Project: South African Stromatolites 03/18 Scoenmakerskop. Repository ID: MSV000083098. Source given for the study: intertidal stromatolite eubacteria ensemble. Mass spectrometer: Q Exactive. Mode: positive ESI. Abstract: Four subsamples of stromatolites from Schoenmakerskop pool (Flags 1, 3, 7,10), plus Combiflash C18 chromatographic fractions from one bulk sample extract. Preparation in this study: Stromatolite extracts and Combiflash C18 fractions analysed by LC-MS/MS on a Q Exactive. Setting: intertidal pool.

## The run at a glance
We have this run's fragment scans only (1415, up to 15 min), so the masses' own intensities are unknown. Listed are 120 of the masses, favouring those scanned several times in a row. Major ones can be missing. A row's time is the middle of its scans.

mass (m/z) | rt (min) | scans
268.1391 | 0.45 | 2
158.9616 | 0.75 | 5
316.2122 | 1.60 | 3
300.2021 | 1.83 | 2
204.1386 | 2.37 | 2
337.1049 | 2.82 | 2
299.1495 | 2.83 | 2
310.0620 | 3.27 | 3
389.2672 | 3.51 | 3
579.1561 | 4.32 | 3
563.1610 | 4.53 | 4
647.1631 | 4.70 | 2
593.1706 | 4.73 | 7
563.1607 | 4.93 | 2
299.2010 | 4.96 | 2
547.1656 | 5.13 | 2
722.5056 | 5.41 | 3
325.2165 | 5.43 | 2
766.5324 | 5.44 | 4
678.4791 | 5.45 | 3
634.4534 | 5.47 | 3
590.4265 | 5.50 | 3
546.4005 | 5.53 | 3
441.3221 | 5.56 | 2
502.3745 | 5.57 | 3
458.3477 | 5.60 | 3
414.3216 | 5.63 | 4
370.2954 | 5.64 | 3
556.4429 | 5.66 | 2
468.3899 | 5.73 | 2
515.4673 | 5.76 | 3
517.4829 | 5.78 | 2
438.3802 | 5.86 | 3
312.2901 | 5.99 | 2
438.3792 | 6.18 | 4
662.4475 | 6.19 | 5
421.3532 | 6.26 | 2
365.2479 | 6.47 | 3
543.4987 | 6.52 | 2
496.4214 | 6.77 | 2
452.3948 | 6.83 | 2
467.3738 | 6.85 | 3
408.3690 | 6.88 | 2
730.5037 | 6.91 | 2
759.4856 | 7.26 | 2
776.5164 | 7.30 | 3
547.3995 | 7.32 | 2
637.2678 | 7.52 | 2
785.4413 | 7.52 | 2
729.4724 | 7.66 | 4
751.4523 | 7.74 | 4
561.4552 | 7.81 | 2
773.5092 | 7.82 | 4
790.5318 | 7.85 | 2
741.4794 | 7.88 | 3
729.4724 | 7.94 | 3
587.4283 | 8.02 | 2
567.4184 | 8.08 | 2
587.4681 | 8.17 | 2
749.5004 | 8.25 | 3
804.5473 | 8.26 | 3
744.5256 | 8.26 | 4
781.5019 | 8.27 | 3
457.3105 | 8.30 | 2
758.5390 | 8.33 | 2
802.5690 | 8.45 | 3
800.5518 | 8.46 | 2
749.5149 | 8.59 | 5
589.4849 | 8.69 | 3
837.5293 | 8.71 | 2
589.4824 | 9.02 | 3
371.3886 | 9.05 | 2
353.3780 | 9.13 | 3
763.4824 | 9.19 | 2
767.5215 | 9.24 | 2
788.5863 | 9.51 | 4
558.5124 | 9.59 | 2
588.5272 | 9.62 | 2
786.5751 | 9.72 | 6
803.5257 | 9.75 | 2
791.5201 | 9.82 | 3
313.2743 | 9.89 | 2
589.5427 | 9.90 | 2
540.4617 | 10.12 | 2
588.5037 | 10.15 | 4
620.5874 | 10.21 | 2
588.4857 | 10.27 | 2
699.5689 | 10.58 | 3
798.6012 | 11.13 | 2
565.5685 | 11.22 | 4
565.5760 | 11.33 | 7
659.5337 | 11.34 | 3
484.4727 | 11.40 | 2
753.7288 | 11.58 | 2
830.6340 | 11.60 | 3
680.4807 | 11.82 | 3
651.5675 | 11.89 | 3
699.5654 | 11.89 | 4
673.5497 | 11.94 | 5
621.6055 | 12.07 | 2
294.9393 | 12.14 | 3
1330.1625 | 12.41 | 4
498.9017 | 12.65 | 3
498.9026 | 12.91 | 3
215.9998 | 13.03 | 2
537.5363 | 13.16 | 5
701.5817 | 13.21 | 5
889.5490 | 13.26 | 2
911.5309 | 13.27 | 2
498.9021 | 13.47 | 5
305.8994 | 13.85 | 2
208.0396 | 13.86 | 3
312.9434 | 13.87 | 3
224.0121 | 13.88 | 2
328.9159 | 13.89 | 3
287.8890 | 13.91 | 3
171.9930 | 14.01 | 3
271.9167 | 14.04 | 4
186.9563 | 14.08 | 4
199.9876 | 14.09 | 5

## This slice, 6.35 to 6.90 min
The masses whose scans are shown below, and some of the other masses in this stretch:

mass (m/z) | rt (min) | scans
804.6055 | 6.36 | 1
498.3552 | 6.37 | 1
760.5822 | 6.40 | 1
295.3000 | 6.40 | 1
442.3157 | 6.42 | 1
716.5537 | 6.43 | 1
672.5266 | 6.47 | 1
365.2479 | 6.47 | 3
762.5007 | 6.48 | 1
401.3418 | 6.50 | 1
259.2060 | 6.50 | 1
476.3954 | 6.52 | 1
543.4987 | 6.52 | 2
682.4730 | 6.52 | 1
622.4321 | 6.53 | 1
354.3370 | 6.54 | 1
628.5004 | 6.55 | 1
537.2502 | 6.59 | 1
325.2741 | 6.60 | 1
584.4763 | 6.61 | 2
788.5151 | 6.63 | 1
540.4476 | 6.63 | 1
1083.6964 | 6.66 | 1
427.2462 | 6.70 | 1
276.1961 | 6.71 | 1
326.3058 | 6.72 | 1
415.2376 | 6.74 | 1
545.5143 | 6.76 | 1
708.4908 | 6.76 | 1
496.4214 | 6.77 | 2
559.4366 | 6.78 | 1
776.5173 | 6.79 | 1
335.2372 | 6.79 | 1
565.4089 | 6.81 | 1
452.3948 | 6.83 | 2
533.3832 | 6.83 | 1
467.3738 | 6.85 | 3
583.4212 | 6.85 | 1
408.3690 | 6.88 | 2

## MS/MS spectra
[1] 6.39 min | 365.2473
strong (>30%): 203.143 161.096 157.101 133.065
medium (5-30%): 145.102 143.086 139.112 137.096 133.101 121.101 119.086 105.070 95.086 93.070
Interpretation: Fragments: 203.143 C14H19O+, 161.096 C11H13O+, 133.065 C9H9O+. C25H33O2+; most likely C25H32O2 as [M+H]+. No structure assigned.
Ranked candidates for C25H32O2 [M+H]+:
- 0.09 CC(C=O)=CC=CC=C(C)C=CC=C(C)C=CC1=C(C)C(=O)CCC1(C)C (in silico)
- 0.04 CC(C=CC1=C(O)CCCC1(C)C)=CC=CC(C)=Cc1ccc(O)c(C)c1
- 0.87 something else

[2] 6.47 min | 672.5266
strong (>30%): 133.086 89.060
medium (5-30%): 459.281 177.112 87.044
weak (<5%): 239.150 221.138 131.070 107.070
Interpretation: Fragment formulas: 177.112 C8H17O4+, 133.086 C6H13O3+, 89.060 C4H9O2+. C34H74NO11+; most likely C34H70O11 as [M+NH4]+. No structure assigned. Likely class: Organooxygen compounds.
Ranked candidates for C34H70O11 [M+NH4]+:
- 0.28 CCCCCCCCCCCCCCOCCOCCOCCOCCOCCOCCOCCOCCOCCOCCO
- 0.05 CCCCCCCCCCCCC(C)OCCOCCOCCOCCOCCOCCOCCOCCOCCOCCO (in silico)
- 0.67 something else

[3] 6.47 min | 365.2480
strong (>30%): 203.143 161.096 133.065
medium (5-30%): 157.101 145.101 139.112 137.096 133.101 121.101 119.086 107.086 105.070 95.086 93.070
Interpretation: Fragment formulas: 203.143 C14H19O+, 161.096 C11H13O+, 133.065 C9H9O+. C25H33O2+; most likely C25H32O2 as [M+H]+. No structure assigned.
Ranked candidates for C25H32O2 [M+H]+:
- 0.09 CC(C=O)=CC=CC=C(C)C=CC=C(C)C=CC1=C(C)C(=O)CCC1(C)C (in silico)
- 0.04 CC(C=CC1=C(O)CCCC1(C)C)=CC=CC(C)=Cc1ccc(O)c(C)c1
- 0.87 something else

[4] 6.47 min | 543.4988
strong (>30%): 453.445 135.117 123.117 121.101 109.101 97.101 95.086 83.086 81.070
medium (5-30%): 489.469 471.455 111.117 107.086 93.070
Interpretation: C33H67O5+; most likely C33H66O5 as [M+H]+. No structure assigned.
Ranked candidates for C33H66O5 [M+H]+:
- 0.13 2-[2,2,3,3-tetrakis(2-hydroxyethyl)cyclotricosyl]ethanol, OCCC1CCCCCCCCCCCCCCCCCCCCC(CCO)(CCO)C1(CCO)CCO
- 0.10 cyclotritriacontane-1,1,2,2,3-pentol, OC1CCCCCCCCCCCCCCCCCCCCCCCCCCCCCCC(O)(O)C1(O)O
- 0.07 [2,2,3,3-tetrakis(hydroxymethyl)cyclooctacosyl]methanol, OCC1CCCCCCCCCCCCCCCCCCCCCCCCCC(CO)(CO)C1(CO)CO
- 0.70 something else

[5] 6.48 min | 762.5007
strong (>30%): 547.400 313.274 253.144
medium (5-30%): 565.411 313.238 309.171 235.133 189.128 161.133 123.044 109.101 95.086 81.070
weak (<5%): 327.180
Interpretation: Small ions: 161.133 C12H17+, 123.044 C7H7O2+, 109.101 C8H13+, 95.086 C7H11+, 81.070 C6H9+.

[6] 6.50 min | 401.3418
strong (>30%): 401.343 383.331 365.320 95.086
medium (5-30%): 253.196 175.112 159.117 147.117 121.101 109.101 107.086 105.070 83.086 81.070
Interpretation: Fragments: 383.331 C27H43O+, 365.320 C27H41+, 109.101 C8H13+, 107.086 C8H11+, 95.086 C7H11+, 81.070 C6H9+. Composition C27H45O2+; not identified further.

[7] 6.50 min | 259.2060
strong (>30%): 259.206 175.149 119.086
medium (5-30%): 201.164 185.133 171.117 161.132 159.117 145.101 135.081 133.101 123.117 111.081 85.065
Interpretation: Peaks explained: 201.164 C15H21+, 175.149 C13H19+, 161.132 C12H17+, 159.117 C12H15+, 123.117 C9H15+, 119.086 C9H11+. Composition C18H27O+; not identified further. Likely class: Prenol lipids.

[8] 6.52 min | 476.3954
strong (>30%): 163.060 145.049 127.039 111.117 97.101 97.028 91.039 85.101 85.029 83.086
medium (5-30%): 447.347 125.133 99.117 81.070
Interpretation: Fragment formulas: 163.060 C6H11O5+, 97.101 C7H13+, 91.039 C3H7O3+, 85.029 C4H5O2+. Tentative composition C26H54NO6+.

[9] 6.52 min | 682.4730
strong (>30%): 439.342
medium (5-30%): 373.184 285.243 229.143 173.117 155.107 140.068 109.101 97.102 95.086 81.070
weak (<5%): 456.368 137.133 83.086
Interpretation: Tentative formulas, best first: C38H68NO7S+ 0.12. Small ions: 173.117 C9H17O3+, 109.101 C8H13+, 97.102 C7H13+, 95.086 C7H11+, 81.070 C6H9+.

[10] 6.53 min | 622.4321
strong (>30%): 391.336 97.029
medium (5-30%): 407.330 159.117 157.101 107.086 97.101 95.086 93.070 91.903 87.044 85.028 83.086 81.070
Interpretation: Small ions: 159.117 C12H15+, 157.101 C12H13+, 107.086 C8H11+, 97.029 C5H5O2+, 83.086 C6H11+.

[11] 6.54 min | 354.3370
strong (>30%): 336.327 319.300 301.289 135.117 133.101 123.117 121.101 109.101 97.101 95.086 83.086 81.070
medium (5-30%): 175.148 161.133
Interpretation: Assigned ions: 95.086 C7H11+, 81.070 C6H9+. Composition C22H44NO2+; not identified further.

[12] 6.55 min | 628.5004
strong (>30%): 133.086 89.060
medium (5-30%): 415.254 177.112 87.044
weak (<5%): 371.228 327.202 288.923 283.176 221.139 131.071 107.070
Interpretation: Fragments: 415.254 C18H39O10+, 221.139 C10H21O5+, 177.112 C8H17O4+, 133.086 C6H13O3+, 89.060 C4H9O2+, 87.044 C4H7O2+. [M+NH4]+ of C32H66O10; a weak lead is CCCCCCCCCCCCCCOCCOCCOCCOCCOCCOCCOCCOCCOCCO or something close to it. Likely class: Organooxygen compounds.

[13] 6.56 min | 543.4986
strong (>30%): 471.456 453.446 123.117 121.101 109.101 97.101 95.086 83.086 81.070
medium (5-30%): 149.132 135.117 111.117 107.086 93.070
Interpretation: Assigned product ions: 471.456 C33H59O+, 453.446 C33H57+, 121.101 C9H13+, 109.101 C8H13+, 95.086 C7H11+, 81.070 C6H9+. C33H67O5+; most likely C33H66O5 as [M+H]+. No structure assigned.
Ranked candidates for C33H66O5 [M+H]+:
- 0.13 2-[2,2,3,3-tetrakis(2-hydroxyethyl)cyclotricosyl]ethanol, OCCC1CCCCCCCCCCCCCCCCCCCCC(CCO)(CCO)C1(CCO)CCO
- 0.10 cyclotritriacontane-1,1,2,2,3-pentol, OC1CCCCCCCCCCCCCCCCCCCCCCCCCCCCCCC(O)(O)C1(O)O
- 0.07 [2,2,3,3-tetrakis(hydroxymethyl)cyclooctacosyl]methanol, OCC1CCCCCCCCCCCCCCCCCCCCCCCCCC(CO)(CO)C1(CO)CO
- 0.70 something else

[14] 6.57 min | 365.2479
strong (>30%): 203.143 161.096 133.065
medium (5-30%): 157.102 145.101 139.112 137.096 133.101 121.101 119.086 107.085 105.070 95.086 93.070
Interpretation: Fragments: 203.143 C14H19O+, 133.065 C9H9O+. C25H33O2+; most likely C25H32O2 as [M+H]+. No structure assigned.
Ranked candidates for C25H32O2 [M+H]+:
- 0.09 CC(C=O)=CC=CC=C(C)C=CC=C(C)C=CC1=C(C)C(=O)CCC1(C)C (in silico)
- 0.04 CC(C=CC1=C(O)CCCC1(C)C)=CC=CC(C)=Cc1ccc(O)c(C)c1
- 0.87 something else

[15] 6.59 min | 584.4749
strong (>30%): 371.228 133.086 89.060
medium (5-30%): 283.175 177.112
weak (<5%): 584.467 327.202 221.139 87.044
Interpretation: Assigned product ions: 133.086 C6H13O3+, 89.060 C4H9O2+. [M+NH4]+ of C30H62O9; a weak lead is CCCCCCCCCCCCCCOCCOCCOCCOCCOCCOCCOCCOCCO or something close to it.

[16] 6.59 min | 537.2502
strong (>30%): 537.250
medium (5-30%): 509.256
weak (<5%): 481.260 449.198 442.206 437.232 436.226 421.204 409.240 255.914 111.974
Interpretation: Peaks explained: 509.256 C31H33N4O3+, 481.260 C30H33N4O2+, 449.198 C28H25N4O2+, 409.240 C27H29N4+. Tentative composition C32H33N4O4+.

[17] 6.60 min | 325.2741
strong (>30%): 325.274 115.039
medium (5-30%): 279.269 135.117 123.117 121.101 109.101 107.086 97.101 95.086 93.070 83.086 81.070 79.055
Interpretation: Fragment formulas: 95.086 C7H11+, 81.070 C6H9+. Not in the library, but it fragments like FA 20:2 offset by +15.9949 = +O. Formula C20H36O3, [M+H]+. The link is tentative.

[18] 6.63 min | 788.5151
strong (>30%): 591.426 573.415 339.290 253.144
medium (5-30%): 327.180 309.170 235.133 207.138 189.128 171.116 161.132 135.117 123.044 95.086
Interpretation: Small ions: 161.132 C12H17+, 135.117 C10H15+, 123.044 C7H7O2+, 95.086 C7H11+.

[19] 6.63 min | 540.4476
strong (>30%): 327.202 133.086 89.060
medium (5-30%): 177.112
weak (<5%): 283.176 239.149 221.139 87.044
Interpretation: Fragments: 327.202 C14H31O8+, 283.176 C12H27O7+, 239.149 C10H23O6+. [M+NH4]+ of C28H58O8; a weak lead is CCCCCCCCCCCCCCOCCOCCOCCOCCOCCOCCOCCO or something close to it.

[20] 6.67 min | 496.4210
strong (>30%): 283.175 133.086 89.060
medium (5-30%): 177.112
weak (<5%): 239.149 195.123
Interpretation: Assigned ions: 283.175 C12H27O7+, 239.149 C10H23O6+. C26H58NO7+; most likely C26H54O7 as [M+NH4]+. No structure assigned.

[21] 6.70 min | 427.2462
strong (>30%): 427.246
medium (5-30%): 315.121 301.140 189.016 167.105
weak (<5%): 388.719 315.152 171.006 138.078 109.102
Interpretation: Fragment formulas: 315.121 C16H20NaO5+, 189.016 C8H6NaO4+, 167.105 C8H16NaO2+. C24H36NaO5+; most likely C24H36O5 as [M+Na]+. No structure assigned.
Ranked candidates for C24H36O5 [M+Na]+:
- 0.08 CCCCC(CC)COC(=O)c1ccccc1C(=O)OCC(CC)CCC(C)=O (in silico)
- 0.05 2-O-octanoyl 1-O-octyl benzene-1,2-dicarboxylate, CCCCCCCCOC(=O)c1ccccc1C(=O)OC(=O)CCCCCCC
- 0.87 something else

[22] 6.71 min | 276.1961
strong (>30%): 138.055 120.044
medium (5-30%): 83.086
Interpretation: Peaks explained: 138.055 C7H8NO2+, 120.044 C7H6NO+, 83.086 C6H11+. [M+H]+ of C17H25NO2; best candidate, uncertain: Menthyl anthranilate, CC1CCC(C(C)C)C(OC(=O)c2ccccc2N)C1.
Ranked candidates for C17H25NO2 [M+H]+:
- 0.69 Menthyl anthranilate, CC1CCC(C(C)C)C(OC(=O)c2ccccc2N)C1
- 0.15 Citronellyl anthranilate, CC(C)=CCCC(C)CCOC(=O)c1ccccc1N
- 0.16 something else

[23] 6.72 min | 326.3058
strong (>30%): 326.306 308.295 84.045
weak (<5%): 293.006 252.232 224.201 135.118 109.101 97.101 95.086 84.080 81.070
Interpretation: Fragment formulas: 308.295 C20H38NO+, 95.086 C7H11+, 84.045 C4H6NO+, 81.070 C6H9+. C20H40NO2+; most likely C20H39NO2 as [M+H]+. No structure assigned.
Ranked candidates for C20H39NO2 [M+H]+:
- 0.09 17-(4,5-dihydro-1,3-oxazol-2-yl)heptadecan-7-ol, CCCCCCC(O)CCCCCCCCCCC1=NCCO1
- 0.08 CCCCCCCCCCCCCCCC(O)C1CCC(=O)N1 (in silico)
- 0.83 something else

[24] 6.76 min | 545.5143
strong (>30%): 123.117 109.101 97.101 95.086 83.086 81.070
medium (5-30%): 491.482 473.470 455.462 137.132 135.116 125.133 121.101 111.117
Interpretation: Assigned ions: 123.117 C9H15+, 109.101 C8H13+, 97.101 C7H13+, 95.086 C7H11+, 83.086 C6H11+, 81.070 C6H9+. C33H69O5+; most likely C33H68O5 as [M+H]+. No structure assigned.

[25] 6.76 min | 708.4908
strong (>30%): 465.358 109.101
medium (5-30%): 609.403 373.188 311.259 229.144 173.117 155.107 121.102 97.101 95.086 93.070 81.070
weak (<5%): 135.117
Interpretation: Small ions: 173.117 C9H17O3+, 155.107 C9H15O2+, 109.101 C8H13+, 95.086 C7H11+, 81.070 C6H9+.

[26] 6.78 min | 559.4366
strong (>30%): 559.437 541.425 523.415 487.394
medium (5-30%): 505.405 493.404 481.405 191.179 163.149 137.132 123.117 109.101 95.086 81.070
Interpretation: Fragments: 541.425 C35H57O4+, 523.415 C35H55O3+, 505.405 C35H53O2+, 487.394 C35H51O+, 191.179 C14H23+, 95.086 C7H11+. Composition C35H59O5+; not identified further.

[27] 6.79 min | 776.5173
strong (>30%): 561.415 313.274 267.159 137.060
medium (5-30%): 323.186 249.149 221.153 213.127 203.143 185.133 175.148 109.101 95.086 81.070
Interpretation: Small ions: 109.101 C8H13+, 95.086 C7H11+, 81.070 C6H9+.

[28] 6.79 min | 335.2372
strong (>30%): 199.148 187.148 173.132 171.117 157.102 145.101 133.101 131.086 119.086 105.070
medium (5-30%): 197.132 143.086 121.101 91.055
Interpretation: Assigned product ions: 145.101 C11H13+, 133.101 C10H13+, 131.086 C10H11+. Tentative composition C24H31O+.

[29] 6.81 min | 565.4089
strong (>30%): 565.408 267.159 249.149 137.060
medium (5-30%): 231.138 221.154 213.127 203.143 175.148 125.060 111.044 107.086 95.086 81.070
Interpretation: Assigned product ions: 267.159 C15H23O4+, 249.149 C15H21O3+, 203.143 C14H19O+, 137.060 C8H9O2+. Tentative composition C33H57O7+.

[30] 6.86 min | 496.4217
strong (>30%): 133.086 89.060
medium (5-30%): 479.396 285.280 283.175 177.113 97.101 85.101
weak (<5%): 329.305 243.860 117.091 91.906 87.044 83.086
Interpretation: Fragment formulas: 479.396 C26H55O7+, 283.175 C12H27O7+, 97.101 C7H13+, 85.101 C6H13+. [M+NH4]+ of C26H54O7; a weak lead is 3,6,9,12,15,18-Hexaoxadotriacontan-1-ol, CCCCCCCCCCCCCCOCCOCCOCCOCCOCCOCCO or something close to it.

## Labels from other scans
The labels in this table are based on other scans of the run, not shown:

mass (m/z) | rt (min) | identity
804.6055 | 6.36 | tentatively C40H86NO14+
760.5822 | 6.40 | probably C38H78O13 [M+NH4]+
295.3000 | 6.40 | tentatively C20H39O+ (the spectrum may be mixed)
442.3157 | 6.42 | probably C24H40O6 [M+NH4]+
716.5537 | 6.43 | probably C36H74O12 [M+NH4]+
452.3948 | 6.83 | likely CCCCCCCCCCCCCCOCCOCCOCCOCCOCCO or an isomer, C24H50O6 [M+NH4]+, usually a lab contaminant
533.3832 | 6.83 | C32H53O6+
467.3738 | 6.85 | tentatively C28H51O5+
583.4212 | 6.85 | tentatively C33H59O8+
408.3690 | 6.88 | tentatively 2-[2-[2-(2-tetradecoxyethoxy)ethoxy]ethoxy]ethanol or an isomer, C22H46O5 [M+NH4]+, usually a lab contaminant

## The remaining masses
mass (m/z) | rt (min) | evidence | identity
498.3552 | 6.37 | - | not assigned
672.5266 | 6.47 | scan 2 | probably C34H70O11 [M+NH4]+
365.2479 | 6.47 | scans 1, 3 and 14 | probably C25H32O2 [M+H]+
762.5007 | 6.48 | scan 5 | not assigned
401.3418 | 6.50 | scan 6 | C27H45O2+
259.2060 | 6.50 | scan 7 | C18H27O+
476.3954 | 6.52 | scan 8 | tentatively C26H54NO6+
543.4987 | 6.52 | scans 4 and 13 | probably C33H66O5 [M+H]+
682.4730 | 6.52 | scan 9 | not assigned
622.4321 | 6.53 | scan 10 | not assigned
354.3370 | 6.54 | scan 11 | C22H44NO2+
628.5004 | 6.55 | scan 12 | tentatively CCCCCCCCCCCCCCOCCOCCOCCOCCOCCOCCOCCOCCOCCO or an isomer, C32H66O10 [M+NH4]+, usually a lab contaminant
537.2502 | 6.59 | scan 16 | tentatively C32H33N4O4+
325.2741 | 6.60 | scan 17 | probably C20H36O3 [M+H]+
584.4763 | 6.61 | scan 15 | tentatively CCCCCCCCCCCCCCOCCOCCOCCOCCOCCOCCOCCOCCO or an isomer, C30H62O9 [M+NH4]+, usually a lab contaminant
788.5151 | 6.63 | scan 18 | not assigned
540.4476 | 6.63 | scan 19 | tentatively CCCCCCCCCCCCCCOCCOCCOCCOCCOCCOCCOCCO or an isomer, C28H58O8 [M+NH4]+, usually a lab contaminant
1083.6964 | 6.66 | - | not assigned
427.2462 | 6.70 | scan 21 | probably C24H36O5 [M+Na]+
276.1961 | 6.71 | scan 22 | tentatively Menthyl anthranilate, C17H25NO2 [M+H]+
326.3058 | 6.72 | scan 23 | probably C20H39NO2 [M+H]+
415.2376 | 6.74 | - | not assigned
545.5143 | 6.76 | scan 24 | probably C33H68O5 [M+H]+
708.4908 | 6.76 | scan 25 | not assigned
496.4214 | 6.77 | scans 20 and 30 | tentatively 3,6,9,12,15,18-Hexaoxadotriacontan-1-ol or an isomer, C26H54O7 [M+NH4]+, usually a lab contaminant
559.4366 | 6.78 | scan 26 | C35H59O5+
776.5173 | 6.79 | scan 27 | not assigned
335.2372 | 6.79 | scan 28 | tentatively C24H31O+
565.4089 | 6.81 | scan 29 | tentatively C33H57O7+